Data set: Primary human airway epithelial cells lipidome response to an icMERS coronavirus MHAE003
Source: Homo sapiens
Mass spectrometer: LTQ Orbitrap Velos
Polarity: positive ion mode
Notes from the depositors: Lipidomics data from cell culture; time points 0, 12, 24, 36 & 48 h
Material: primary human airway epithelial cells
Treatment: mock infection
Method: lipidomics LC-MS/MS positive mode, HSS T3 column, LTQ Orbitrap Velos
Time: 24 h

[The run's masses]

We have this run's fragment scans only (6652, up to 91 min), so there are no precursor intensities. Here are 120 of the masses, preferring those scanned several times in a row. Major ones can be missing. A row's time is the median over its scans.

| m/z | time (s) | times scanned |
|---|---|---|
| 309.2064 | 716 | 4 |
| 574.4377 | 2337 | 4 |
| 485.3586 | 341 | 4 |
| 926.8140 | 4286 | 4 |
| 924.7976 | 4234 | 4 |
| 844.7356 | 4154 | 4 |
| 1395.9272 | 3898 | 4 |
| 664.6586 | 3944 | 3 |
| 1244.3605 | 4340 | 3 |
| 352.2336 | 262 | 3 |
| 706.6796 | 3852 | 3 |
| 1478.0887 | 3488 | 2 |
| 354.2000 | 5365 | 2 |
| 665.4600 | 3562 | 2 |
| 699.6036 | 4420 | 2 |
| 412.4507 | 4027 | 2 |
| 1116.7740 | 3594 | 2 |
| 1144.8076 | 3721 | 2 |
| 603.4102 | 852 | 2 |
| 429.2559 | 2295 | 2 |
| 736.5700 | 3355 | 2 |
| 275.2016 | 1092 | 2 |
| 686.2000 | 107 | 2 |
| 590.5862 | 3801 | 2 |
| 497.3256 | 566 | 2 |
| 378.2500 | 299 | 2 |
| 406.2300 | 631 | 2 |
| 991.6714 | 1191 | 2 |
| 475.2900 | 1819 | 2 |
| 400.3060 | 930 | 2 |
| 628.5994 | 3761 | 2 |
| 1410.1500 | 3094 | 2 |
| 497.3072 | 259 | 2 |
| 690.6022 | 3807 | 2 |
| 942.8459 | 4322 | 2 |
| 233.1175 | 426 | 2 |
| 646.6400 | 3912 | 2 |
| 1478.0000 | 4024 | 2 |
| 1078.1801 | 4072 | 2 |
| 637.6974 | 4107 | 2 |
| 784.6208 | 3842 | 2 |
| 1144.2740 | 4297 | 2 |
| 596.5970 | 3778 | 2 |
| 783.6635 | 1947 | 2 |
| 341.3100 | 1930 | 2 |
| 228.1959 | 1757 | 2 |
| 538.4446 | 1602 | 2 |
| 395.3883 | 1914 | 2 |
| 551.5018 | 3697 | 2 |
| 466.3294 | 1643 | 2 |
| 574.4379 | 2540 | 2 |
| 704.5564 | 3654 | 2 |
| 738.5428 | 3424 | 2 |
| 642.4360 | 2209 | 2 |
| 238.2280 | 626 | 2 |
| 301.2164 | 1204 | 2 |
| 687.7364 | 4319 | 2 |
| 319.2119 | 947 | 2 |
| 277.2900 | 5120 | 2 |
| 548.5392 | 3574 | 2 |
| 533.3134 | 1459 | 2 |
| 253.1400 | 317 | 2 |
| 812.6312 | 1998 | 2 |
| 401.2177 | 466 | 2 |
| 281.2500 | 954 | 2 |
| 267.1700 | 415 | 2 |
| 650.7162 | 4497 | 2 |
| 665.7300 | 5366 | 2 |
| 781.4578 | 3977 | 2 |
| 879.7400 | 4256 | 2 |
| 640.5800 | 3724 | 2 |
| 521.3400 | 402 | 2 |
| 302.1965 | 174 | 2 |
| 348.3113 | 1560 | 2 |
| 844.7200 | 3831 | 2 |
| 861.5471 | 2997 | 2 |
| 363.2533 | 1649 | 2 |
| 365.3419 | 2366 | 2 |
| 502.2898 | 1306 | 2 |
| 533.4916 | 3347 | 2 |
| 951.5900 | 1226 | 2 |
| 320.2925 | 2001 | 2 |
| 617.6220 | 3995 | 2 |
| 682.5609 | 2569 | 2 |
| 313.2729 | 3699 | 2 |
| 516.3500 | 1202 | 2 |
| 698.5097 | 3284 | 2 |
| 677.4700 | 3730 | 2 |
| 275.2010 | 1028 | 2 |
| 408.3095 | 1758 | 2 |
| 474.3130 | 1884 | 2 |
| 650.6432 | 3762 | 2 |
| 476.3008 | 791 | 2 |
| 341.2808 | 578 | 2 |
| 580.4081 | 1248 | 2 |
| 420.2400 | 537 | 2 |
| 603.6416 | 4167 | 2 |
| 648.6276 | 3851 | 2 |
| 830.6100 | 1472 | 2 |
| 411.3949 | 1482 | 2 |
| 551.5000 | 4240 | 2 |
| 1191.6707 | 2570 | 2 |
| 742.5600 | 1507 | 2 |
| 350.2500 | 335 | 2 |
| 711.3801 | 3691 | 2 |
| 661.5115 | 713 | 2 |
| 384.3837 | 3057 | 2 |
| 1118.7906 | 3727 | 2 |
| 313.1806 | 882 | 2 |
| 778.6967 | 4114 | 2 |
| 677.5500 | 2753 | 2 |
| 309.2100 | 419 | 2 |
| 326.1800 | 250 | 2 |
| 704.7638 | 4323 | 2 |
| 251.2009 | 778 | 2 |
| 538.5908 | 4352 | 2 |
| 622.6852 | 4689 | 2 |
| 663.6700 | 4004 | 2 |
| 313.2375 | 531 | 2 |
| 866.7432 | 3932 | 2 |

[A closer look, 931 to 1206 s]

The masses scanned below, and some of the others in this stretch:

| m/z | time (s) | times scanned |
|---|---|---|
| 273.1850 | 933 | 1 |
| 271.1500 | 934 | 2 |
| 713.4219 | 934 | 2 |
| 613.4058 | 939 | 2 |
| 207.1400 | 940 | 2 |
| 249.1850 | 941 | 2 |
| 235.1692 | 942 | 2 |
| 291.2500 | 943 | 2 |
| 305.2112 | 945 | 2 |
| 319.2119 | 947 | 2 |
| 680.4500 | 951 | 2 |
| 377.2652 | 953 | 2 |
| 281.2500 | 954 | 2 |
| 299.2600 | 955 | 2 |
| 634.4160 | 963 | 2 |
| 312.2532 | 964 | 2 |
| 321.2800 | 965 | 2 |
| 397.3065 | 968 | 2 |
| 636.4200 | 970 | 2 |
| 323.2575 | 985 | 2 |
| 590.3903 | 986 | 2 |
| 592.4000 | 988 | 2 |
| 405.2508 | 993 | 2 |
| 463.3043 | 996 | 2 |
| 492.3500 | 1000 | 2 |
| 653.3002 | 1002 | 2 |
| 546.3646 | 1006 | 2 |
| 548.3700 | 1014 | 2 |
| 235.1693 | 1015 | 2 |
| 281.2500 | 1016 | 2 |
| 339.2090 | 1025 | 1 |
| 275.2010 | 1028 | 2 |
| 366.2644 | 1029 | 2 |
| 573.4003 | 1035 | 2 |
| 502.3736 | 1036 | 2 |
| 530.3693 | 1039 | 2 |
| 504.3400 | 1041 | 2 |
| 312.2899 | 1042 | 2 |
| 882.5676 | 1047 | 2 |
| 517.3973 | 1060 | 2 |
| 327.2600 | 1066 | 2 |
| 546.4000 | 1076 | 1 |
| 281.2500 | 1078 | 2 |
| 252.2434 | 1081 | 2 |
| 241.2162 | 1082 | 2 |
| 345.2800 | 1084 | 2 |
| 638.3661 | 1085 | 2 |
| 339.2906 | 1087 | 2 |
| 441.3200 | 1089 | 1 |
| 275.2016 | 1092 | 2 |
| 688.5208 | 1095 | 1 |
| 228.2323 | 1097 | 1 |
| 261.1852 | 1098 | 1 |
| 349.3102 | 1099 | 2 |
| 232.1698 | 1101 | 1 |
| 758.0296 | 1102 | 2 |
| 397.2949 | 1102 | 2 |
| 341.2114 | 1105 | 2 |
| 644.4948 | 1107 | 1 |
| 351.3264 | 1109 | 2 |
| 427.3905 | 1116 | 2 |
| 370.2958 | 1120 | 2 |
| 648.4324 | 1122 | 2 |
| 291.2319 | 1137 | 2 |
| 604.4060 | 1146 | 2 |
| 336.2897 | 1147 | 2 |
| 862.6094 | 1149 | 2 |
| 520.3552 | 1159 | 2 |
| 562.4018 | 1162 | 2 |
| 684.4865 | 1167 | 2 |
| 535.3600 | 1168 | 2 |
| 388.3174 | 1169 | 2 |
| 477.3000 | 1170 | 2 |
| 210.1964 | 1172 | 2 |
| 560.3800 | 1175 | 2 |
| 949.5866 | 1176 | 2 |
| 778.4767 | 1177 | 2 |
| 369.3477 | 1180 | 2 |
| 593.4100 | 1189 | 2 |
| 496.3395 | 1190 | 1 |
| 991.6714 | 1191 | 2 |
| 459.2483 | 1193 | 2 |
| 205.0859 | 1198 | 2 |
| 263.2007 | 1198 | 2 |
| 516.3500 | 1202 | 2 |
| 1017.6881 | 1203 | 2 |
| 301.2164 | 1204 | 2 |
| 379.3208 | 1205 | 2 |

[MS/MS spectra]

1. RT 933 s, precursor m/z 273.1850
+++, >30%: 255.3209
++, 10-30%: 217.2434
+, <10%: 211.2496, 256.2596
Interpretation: Best ion formula, uncertain: C18H25O2+. Another ion of the same compound would help confirm this. Much of the strong signal is not assigned to this ion.

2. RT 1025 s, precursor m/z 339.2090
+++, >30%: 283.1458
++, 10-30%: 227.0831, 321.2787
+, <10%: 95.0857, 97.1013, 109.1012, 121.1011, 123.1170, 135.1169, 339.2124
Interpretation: Mass differences fit C4H8 to 283.1458. Fragments with one fitting formula: 135.1169 C10H15+, 123.1170 C9H15+, 121.1011 C9H13+, 109.1012 C8H13+, 97.1013 C7H13+, 95.0857 C7H11+. Formula candidates: C18H31N2O2S+ 0.09.

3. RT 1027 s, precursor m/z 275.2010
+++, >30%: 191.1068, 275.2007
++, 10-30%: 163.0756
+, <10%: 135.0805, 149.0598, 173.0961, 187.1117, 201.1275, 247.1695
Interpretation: C18H27O2+; most likely C18H26O2 as [M+H]+. No structure assigned. Confidence 0.73.
Fragment ions:
  149.0598: C9H9O2+
  163.0756: C10H11O2+
  173.0961: C12H13O+
  187.1117: C13H15O+
  191.1068: C12H15O2+
  201.1275: C14H17O+
  275.2007: C18H27O2+ precursor

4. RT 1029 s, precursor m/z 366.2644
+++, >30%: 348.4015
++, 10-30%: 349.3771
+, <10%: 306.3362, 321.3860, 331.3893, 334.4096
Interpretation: Best ion formula, uncertain: C21H36NO4+. This scan alone may not settle the call. Much of the strong signal is not assigned to this ion.

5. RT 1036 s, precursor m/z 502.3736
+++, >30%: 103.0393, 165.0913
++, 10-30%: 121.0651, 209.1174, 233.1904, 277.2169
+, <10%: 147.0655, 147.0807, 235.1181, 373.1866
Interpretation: [M+NH4]+ of C27H48O7; a weak lead is CCCCCCCCCc1ccc(OCCOCCOCCOCCOCCOCCO)cc1 or something close to it. Confidence 0.51.
Chance of each structure for C27H48O7 [M+NH4]+:
  CCCCCCCCCc1ccc(OCCOCCOCCOCCOCCOCCO)cc1 10%
  CCCCCCC(C)(C)c1ccc(OCCOCCOCCOCCOCCOCCO)cc1 9%
  none of these 81%
Fragment ions:
  103.0393: C4H7O3+
  121.0651: C8H9O+
  147.0655: C6H11O4+
  147.0807: C10H11O+
  165.0913: C10H13O2+
  209.1174: C12H17O3+
  233.1904: C16H25O+
  235.1181: C10H19O6+

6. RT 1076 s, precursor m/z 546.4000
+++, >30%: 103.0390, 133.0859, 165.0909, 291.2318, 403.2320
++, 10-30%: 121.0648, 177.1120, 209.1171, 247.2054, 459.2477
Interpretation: C29H56NO8+; most likely C29H52O8 as [M+NH4]+. No structure assigned. Confidence 0.87.
Chance of each structure for C29H52O8 [M+NH4]+:
  CCCCCCCCCc1ccc(OCCOCCOCCOCCOCCOCCOCCO)cc1 20%
  CCCCCCC(C)(C)c1ccc(OCCOCCOCCOCCOCCOCCOCCO)cc1 7%
  none of these 73%
Fragment ions:
  103.0390: C4H7O3+
  121.0648: C8H9O+
  165.0909: C10H13O2+
  209.1171: C12H17O3+
  247.2054: C17H27O+
  291.2318: C19H31O2+
  403.2320: C20H35O8+

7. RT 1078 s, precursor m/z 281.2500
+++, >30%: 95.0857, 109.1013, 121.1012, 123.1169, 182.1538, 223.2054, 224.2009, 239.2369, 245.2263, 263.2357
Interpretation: Not annotated.

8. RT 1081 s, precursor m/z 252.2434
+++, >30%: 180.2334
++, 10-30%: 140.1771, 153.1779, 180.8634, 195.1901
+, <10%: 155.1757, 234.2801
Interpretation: The ion is C15H30N3+. This scan alone may not settle the call. Much of the strong signal is not assigned to this ion.

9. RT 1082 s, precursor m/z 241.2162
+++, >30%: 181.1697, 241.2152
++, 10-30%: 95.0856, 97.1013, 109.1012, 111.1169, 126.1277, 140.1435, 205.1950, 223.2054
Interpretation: C15H29O2+; most likely C15H28O2 as [M+H]+. No structure assigned. Confidence 0.87.
Fragment ions:
  95.0856: C7H11+
  97.1013: C7H13+
  109.1012: C8H13+
  111.1169: C8H15+
  205.1950: C15H25+
  223.2054: C15H27O+
  241.2152: C15H29O2+ precursor

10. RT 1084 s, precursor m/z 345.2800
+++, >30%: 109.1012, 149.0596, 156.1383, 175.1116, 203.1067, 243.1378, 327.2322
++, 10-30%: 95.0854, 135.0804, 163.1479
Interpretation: Fragments with one fitting formula: 163.1479 C12H19+, 109.1012 C8H13+, 95.0854 C7H11+.

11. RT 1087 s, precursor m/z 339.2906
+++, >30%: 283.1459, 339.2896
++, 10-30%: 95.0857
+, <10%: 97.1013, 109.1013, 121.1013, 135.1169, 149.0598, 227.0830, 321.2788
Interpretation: Best ion formula, uncertain: C21H39O3+. Much of the strong signal is not assigned to this ion.

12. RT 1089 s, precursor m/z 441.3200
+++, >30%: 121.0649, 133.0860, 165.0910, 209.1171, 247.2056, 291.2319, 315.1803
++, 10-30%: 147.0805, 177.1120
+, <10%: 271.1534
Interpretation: [M+H]+ of C25H44O6; a weak lead is CCCCCCCCCc1ccc(OCCOCCOCCOCCOCCO)cc1 or something close to it. Confidence 0.52. Likely class: Phenol ethers.
Chance of each structure for C25H44O6 [M+H]+:
  CCCCCCCCCc1ccc(OCCOCCOCCOCCOCCO)cc1 21%
  CCCCCCC(C)(C)c1ccc(OCCOCCOCCOCCOCCO)cc1 9%
  CCC(C)CCC(CC)c1ccc(OCCOCCOCCOCCOCCO)cc1 4%
  none of these 66%
Fragment ions:
  121.0649: C8H9O+
  147.0805: C10H11O+
  165.0910: C10H13O2+
  209.1171: C12H17O3+
  247.2056: C17H27O+
  271.1534: C14H23O5+
  291.2319: C19H31O2+
  315.1803: C16H27O6+

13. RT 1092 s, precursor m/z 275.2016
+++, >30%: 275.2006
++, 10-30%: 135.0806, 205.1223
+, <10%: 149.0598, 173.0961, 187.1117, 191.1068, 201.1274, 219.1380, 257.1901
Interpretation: C18H27O2+; most likely C18H26O2 as [M+H]+. No structure assigned. Confidence 0.76.
Fragment ions:
  135.0806: C9H11O+
  149.0598: C9H9O2+
  173.0961: C12H13O+
  187.1117: C13H15O+
  191.1068: C12H15O2+
  201.1274: C14H17O+
  205.1223: C13H17O2+
  219.1380: C14H19O2+
  257.1901: C18H25O+
  275.2006: C18H27O2+ precursor

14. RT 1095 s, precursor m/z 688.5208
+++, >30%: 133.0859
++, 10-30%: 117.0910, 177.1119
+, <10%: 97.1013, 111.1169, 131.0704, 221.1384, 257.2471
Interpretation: [M+NH4]+ of C34H70O12; a weak lead is CCCCCCCCCCCCOCCOCCOCCOCCOCCOCCOCCOCCOCCOCCOCCO or something close to it. Confidence 0.69. Likely class: Organooxygen compounds.
Fragment ions:
  97.1013: C7H13+
  111.1169: C8H15+
  117.0910: C6H13O2+
  131.0704: C6H11O3+
  133.0859: C6H13O3+
  177.1119: C8H17O4+
  257.2471: C16H33O2+

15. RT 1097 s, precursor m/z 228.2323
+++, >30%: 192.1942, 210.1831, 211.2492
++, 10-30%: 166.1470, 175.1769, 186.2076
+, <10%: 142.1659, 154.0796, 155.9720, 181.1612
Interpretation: Best ion formula, uncertain: C14H30NO+. This scan alone may not settle the call. Much of the strong signal is not assigned to this ion.

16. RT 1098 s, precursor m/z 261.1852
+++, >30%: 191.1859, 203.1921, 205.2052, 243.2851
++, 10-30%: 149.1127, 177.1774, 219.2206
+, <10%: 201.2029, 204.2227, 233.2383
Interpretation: The ion is C17H25O2+. This scan alone may not settle the call. Much of the strong signal is not assigned to this ion.

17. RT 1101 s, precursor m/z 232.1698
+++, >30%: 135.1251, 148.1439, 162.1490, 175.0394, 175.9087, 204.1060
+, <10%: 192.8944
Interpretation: No confident match or formula.

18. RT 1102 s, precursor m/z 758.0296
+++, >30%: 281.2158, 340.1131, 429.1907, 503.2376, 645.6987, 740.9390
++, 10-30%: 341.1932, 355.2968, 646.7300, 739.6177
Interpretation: Likely siloxane background ion. This scan alone may not settle the call. Confidence 0.93.

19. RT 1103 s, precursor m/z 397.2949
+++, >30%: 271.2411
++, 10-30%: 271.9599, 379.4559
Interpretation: Likely Pimilprost, CCCCC(C)CC(O)C=CC1C(O)CC2CC(CCOCC(=O)OC)CC21 (C23H40O5, [M+H]+). Confidence 0.81.
Chance of each structure for C23H40O5 [M+H]+:
  Pimilprost, CCCCC(C)CC(O)C=CC1C(O)CC2CC(CCOCC(=O)OC)CC21 81%
  none of these 19%
Fragment ions:
  271.2411: C20H31+

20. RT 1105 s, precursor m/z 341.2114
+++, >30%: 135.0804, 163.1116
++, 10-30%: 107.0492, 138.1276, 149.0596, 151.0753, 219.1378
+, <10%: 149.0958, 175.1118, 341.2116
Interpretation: C22H29O3+; most likely C22H28O3 as [M+H]+. No structure assigned. Confidence 0.84.
Fragment ions:
  107.0492: C7H7O+
  135.0804: C9H11O+
  149.0596: C9H9O2+
  149.0958: C10H13O+
  151.0753: C9H11O2+
  163.1116: C11H15O+
  175.1118: C12H15O+
  219.1378: C14H19O2+
  341.2116: C22H29O3+ precursor

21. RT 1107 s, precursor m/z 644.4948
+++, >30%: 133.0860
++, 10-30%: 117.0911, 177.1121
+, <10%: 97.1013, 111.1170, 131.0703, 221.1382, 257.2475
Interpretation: [M+NH4]+ of C32H66O11; a weak lead is CCCCCCCCCCCCOCCOCCOCCOCCOCCOCCOCCOCCOCCOCCO or something close to it. Confidence 0.70. Likely class: Organooxygen compounds.
Fragment ions:
  97.1013: C7H13+
  117.0911: C6H13O2+
  131.0703: C6H11O3+
  133.0860: C6H13O3+
  177.1121: C8H17O4+
  257.2475: C16H33O2+

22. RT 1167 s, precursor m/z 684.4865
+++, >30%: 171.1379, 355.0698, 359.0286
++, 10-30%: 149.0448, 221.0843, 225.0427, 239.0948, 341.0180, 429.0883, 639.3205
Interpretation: Likely siloxane background ion. Confidence 0.95.

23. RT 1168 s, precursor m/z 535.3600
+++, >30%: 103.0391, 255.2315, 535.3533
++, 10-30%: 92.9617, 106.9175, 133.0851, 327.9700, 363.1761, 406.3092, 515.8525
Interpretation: Fragments with one fitting formula: 103.0391 C4H7O3+.

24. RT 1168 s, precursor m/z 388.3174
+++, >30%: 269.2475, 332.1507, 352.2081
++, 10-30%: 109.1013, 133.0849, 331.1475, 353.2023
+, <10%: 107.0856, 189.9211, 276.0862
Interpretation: Fragments with one fitting formula: 109.1013 C8H13+, 107.0856 C8H11+.

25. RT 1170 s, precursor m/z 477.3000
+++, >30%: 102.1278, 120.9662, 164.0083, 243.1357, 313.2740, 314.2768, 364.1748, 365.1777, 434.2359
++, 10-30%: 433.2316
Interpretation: Fragments with one fitting formula: 102.1278 C6H16N+.

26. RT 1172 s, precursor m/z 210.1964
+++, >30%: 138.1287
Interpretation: Best ion formula, uncertain: C12H24N3+. Confidence 0.62.
Fragment ions:
  138.1287: C9H16N+

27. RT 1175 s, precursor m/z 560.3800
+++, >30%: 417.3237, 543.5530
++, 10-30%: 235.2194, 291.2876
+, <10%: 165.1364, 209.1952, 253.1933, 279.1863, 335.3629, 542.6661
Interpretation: Best ion formula, uncertain: C29H54NO9+. This scan alone may not settle the call. Much of the strong signal is not assigned to this ion.

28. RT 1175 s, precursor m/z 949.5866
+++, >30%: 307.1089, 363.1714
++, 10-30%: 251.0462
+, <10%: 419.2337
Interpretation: Best ion formula, uncertain: C56H87O8P2+. Confidence 0.68.

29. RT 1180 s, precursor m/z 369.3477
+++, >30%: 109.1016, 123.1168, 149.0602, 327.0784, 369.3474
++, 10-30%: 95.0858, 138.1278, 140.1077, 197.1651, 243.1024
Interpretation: Fragments with one fitting formula: 140.1077 C8H14NO+, 138.1278 C9H16N+, 123.1168 C9H15+, 109.1016 C8H13+, 95.0858 C7H11+.

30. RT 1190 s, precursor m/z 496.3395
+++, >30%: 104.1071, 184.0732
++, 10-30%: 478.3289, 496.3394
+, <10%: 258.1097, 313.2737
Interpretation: Level 3: LPC 16:0 | C24H50NO7P | [M+H]+.
Fragment ions:
  104.1071: C5H14NO+
  184.0732: C5H15NO4P+
  478.3289: C24H49NO6P+
  496.3394: C24H51NO7P+ precursor

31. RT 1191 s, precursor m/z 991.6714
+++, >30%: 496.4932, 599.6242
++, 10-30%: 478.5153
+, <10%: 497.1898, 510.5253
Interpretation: Elutes with scan 30, and the two masses fit one molecule, C24H50NO7P, as [M+H]+ there and [2M+H]+ here. The ion is then C48H101N2O14P2+.
Fragment ions:
  510.5253: C33H68NO2+

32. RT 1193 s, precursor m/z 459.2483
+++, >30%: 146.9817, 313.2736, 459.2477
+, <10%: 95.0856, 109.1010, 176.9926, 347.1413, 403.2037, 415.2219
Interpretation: [M+Na]+ of C21H41O7P; a weak lead is C=COP(=O)(O)OCC(O)COC(=O)CCCCCCCCCCCCCCC or something close to it. Confidence 0.51. Likely class: Glycerophospholipids.
Chance of each structure for C21H41O7P [M+Na]+:
  C=COP(=O)(O)OCC(O)COC(=O)CCCCCCCCCCCCCCC 25%
  CCCCCCCCCCCCCCCC(=O)OCC(O)COP1(=O)OCCO1 (in silico) 10%
  none of these 65%
Fragment ions:
  95.0856: C7H11+
  109.1010: C8H13+
  146.9817: C2H5NaO4P+
  313.2736: C19H37O3+
  459.2477: C21H41NaO7P+ precursor

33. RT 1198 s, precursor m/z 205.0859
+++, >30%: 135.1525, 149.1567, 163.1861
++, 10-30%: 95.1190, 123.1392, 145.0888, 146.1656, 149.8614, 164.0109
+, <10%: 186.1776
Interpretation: The ion is C12H13O3+. This scan alone may not settle the call. Much of the strong signal is not assigned to this ion.

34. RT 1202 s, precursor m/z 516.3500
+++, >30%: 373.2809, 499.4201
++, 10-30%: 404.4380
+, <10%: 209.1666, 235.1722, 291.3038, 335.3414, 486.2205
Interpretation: The ion is C27H50NO8+. This scan alone may not settle the call. Confidence 0.94.
Fragment ions:
  291.3038: C21H39+

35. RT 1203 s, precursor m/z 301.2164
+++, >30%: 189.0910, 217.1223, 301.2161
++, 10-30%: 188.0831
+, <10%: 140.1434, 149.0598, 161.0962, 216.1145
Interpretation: C20H29O2+; most likely C20H28O2 as [M+H]+. No structure assigned. Confidence 0.86.
Fragment ions:
  188.0831: C12H12O2+•
  189.0910: C12H13O2+
  217.1223: C14H17O2+
  301.2161: C20H29O2+ precursor

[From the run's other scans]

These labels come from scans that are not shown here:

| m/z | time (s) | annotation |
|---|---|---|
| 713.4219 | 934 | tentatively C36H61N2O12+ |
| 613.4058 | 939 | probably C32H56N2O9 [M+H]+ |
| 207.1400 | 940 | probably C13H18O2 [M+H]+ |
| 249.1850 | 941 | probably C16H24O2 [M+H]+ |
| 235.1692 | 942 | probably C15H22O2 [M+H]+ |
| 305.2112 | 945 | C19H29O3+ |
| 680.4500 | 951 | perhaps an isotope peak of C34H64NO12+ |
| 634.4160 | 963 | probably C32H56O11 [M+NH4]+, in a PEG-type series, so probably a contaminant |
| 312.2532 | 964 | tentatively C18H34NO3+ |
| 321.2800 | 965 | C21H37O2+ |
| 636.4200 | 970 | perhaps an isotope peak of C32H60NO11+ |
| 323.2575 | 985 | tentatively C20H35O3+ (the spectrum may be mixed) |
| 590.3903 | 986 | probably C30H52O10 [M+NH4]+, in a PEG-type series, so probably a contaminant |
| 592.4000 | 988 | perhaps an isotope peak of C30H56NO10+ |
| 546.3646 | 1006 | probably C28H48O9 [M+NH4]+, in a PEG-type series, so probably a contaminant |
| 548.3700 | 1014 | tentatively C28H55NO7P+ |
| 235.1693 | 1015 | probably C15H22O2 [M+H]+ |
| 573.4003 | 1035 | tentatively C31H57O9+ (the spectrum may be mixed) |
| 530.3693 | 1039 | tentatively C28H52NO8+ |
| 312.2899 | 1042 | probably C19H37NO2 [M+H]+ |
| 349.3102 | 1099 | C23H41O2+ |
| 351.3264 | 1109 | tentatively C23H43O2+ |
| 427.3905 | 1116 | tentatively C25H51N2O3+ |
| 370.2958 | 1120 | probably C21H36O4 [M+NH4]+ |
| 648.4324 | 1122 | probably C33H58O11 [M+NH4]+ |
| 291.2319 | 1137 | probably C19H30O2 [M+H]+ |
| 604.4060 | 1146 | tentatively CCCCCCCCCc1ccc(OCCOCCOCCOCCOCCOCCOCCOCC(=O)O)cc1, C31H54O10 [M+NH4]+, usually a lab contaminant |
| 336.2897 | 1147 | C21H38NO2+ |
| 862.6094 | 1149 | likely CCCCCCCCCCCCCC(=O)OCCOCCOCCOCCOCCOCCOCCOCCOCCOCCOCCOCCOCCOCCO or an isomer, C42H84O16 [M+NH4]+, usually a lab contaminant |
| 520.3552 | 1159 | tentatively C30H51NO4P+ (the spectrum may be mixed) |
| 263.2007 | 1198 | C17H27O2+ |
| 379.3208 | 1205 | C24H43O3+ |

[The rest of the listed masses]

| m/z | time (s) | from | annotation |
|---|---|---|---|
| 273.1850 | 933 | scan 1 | tentatively C18H25O2+ (the spectrum may be mixed) |
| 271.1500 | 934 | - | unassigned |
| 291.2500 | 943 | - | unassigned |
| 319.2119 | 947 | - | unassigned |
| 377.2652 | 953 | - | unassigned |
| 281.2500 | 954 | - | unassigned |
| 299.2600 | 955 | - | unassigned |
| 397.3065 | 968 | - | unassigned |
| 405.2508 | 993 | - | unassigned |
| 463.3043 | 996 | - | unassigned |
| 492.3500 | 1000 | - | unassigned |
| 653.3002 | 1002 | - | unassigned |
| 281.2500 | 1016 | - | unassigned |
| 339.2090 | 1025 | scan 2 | unassigned |
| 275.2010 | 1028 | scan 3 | probably C18H26O2 [M+H]+ |
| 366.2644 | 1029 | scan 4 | tentatively C21H36NO4+ (the spectrum may be mixed) |
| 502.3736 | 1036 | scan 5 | tentatively CCCCCCCCCc1ccc(OCCOCCOCCOCCOCCOCCO)cc1 or an isomer, C27H48O7 [M+NH4]+, usually a lab contaminant |
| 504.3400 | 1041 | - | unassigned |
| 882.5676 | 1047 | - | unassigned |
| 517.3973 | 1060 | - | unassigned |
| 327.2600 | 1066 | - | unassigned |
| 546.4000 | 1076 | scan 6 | probably C29H52O8 [M+NH4]+ |
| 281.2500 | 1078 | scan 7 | unassigned |
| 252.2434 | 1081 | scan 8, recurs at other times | probably C15H30N3+ (the spectrum may be mixed) (perhaps background, or a peak's tail) |
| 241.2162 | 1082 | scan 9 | probably C15H28O2 [M+H]+ |
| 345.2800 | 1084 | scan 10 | unassigned |
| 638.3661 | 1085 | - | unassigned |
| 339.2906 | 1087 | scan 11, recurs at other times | tentatively C21H39O3+ (the spectrum may be mixed) (perhaps background, or a peak's tail) |
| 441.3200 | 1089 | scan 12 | tentatively CCCCCCCCCc1ccc(OCCOCCOCCOCCOCCO)cc1 or an isomer, C25H44O6 [M+H]+, usually a lab contaminant |
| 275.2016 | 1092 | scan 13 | probably C18H26O2 [M+H]+ |
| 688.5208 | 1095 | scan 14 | tentatively CCCCCCCCCCCCOCCOCCOCCOCCOCCOCCOCCOCCOCCOCCOCCO or an isomer, C34H70O12 [M+NH4]+, usually a lab contaminant |
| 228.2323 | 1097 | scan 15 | tentatively C14H30NO+ (the spectrum may be mixed) |
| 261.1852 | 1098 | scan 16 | probably C17H25O2+ (the spectrum may be mixed) |
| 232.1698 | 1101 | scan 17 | unassigned |
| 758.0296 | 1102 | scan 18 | probably a siloxane background ion |
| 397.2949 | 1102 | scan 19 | likely Pimilprost, C23H40O5 [M+H]+ |
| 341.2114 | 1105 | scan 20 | probably C22H28O3 [M+H]+ |
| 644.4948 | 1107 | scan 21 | tentatively CCCCCCCCCCCCOCCOCCOCCOCCOCCOCCOCCOCCOCCOCCO or an isomer, C32H66O11 [M+NH4]+, usually a lab contaminant |
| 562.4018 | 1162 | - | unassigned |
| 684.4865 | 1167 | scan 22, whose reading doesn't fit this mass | unassigned |
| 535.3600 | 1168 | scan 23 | unassigned |
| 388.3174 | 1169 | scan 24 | unassigned |
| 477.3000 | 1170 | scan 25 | unassigned |
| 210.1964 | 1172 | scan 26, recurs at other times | tentatively C12H24N3+ (perhaps background, or a peak's tail) |
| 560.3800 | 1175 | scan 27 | tentatively C29H54NO9+ (the spectrum may be mixed) |
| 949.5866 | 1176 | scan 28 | tentatively C56H87O8P2+ |
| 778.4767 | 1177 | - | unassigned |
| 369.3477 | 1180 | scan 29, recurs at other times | unassigned (perhaps background, or a peak's tail) |
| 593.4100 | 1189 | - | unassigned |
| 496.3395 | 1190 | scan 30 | LPC 16:0, C24H50NO7P [M+H]+ |
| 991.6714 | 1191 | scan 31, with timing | probably [2M+H]+ of the molecule that gives 496.3395 (LPC 16:0) |
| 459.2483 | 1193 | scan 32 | tentatively C=COP(=O)(O)OCC(O)COC(=O)CCCCCCCCCCCCCCC or an isomer, C21H41O7P [M+Na]+ |
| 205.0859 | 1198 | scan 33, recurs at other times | probably C12H13O3+ (the spectrum may be mixed) (perhaps background, or a peak's tail) |
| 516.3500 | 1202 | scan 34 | probably C27H50NO8+ |
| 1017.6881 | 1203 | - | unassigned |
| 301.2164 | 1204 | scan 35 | probably C20H28O2 [M+H]+ |

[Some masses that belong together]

- At 1190 s, 2 masses probably come from one molecule, LPC 16:0 (C24H50NO7P): 496.3395 [M+H]+ and 991.6714 [2M+H]+.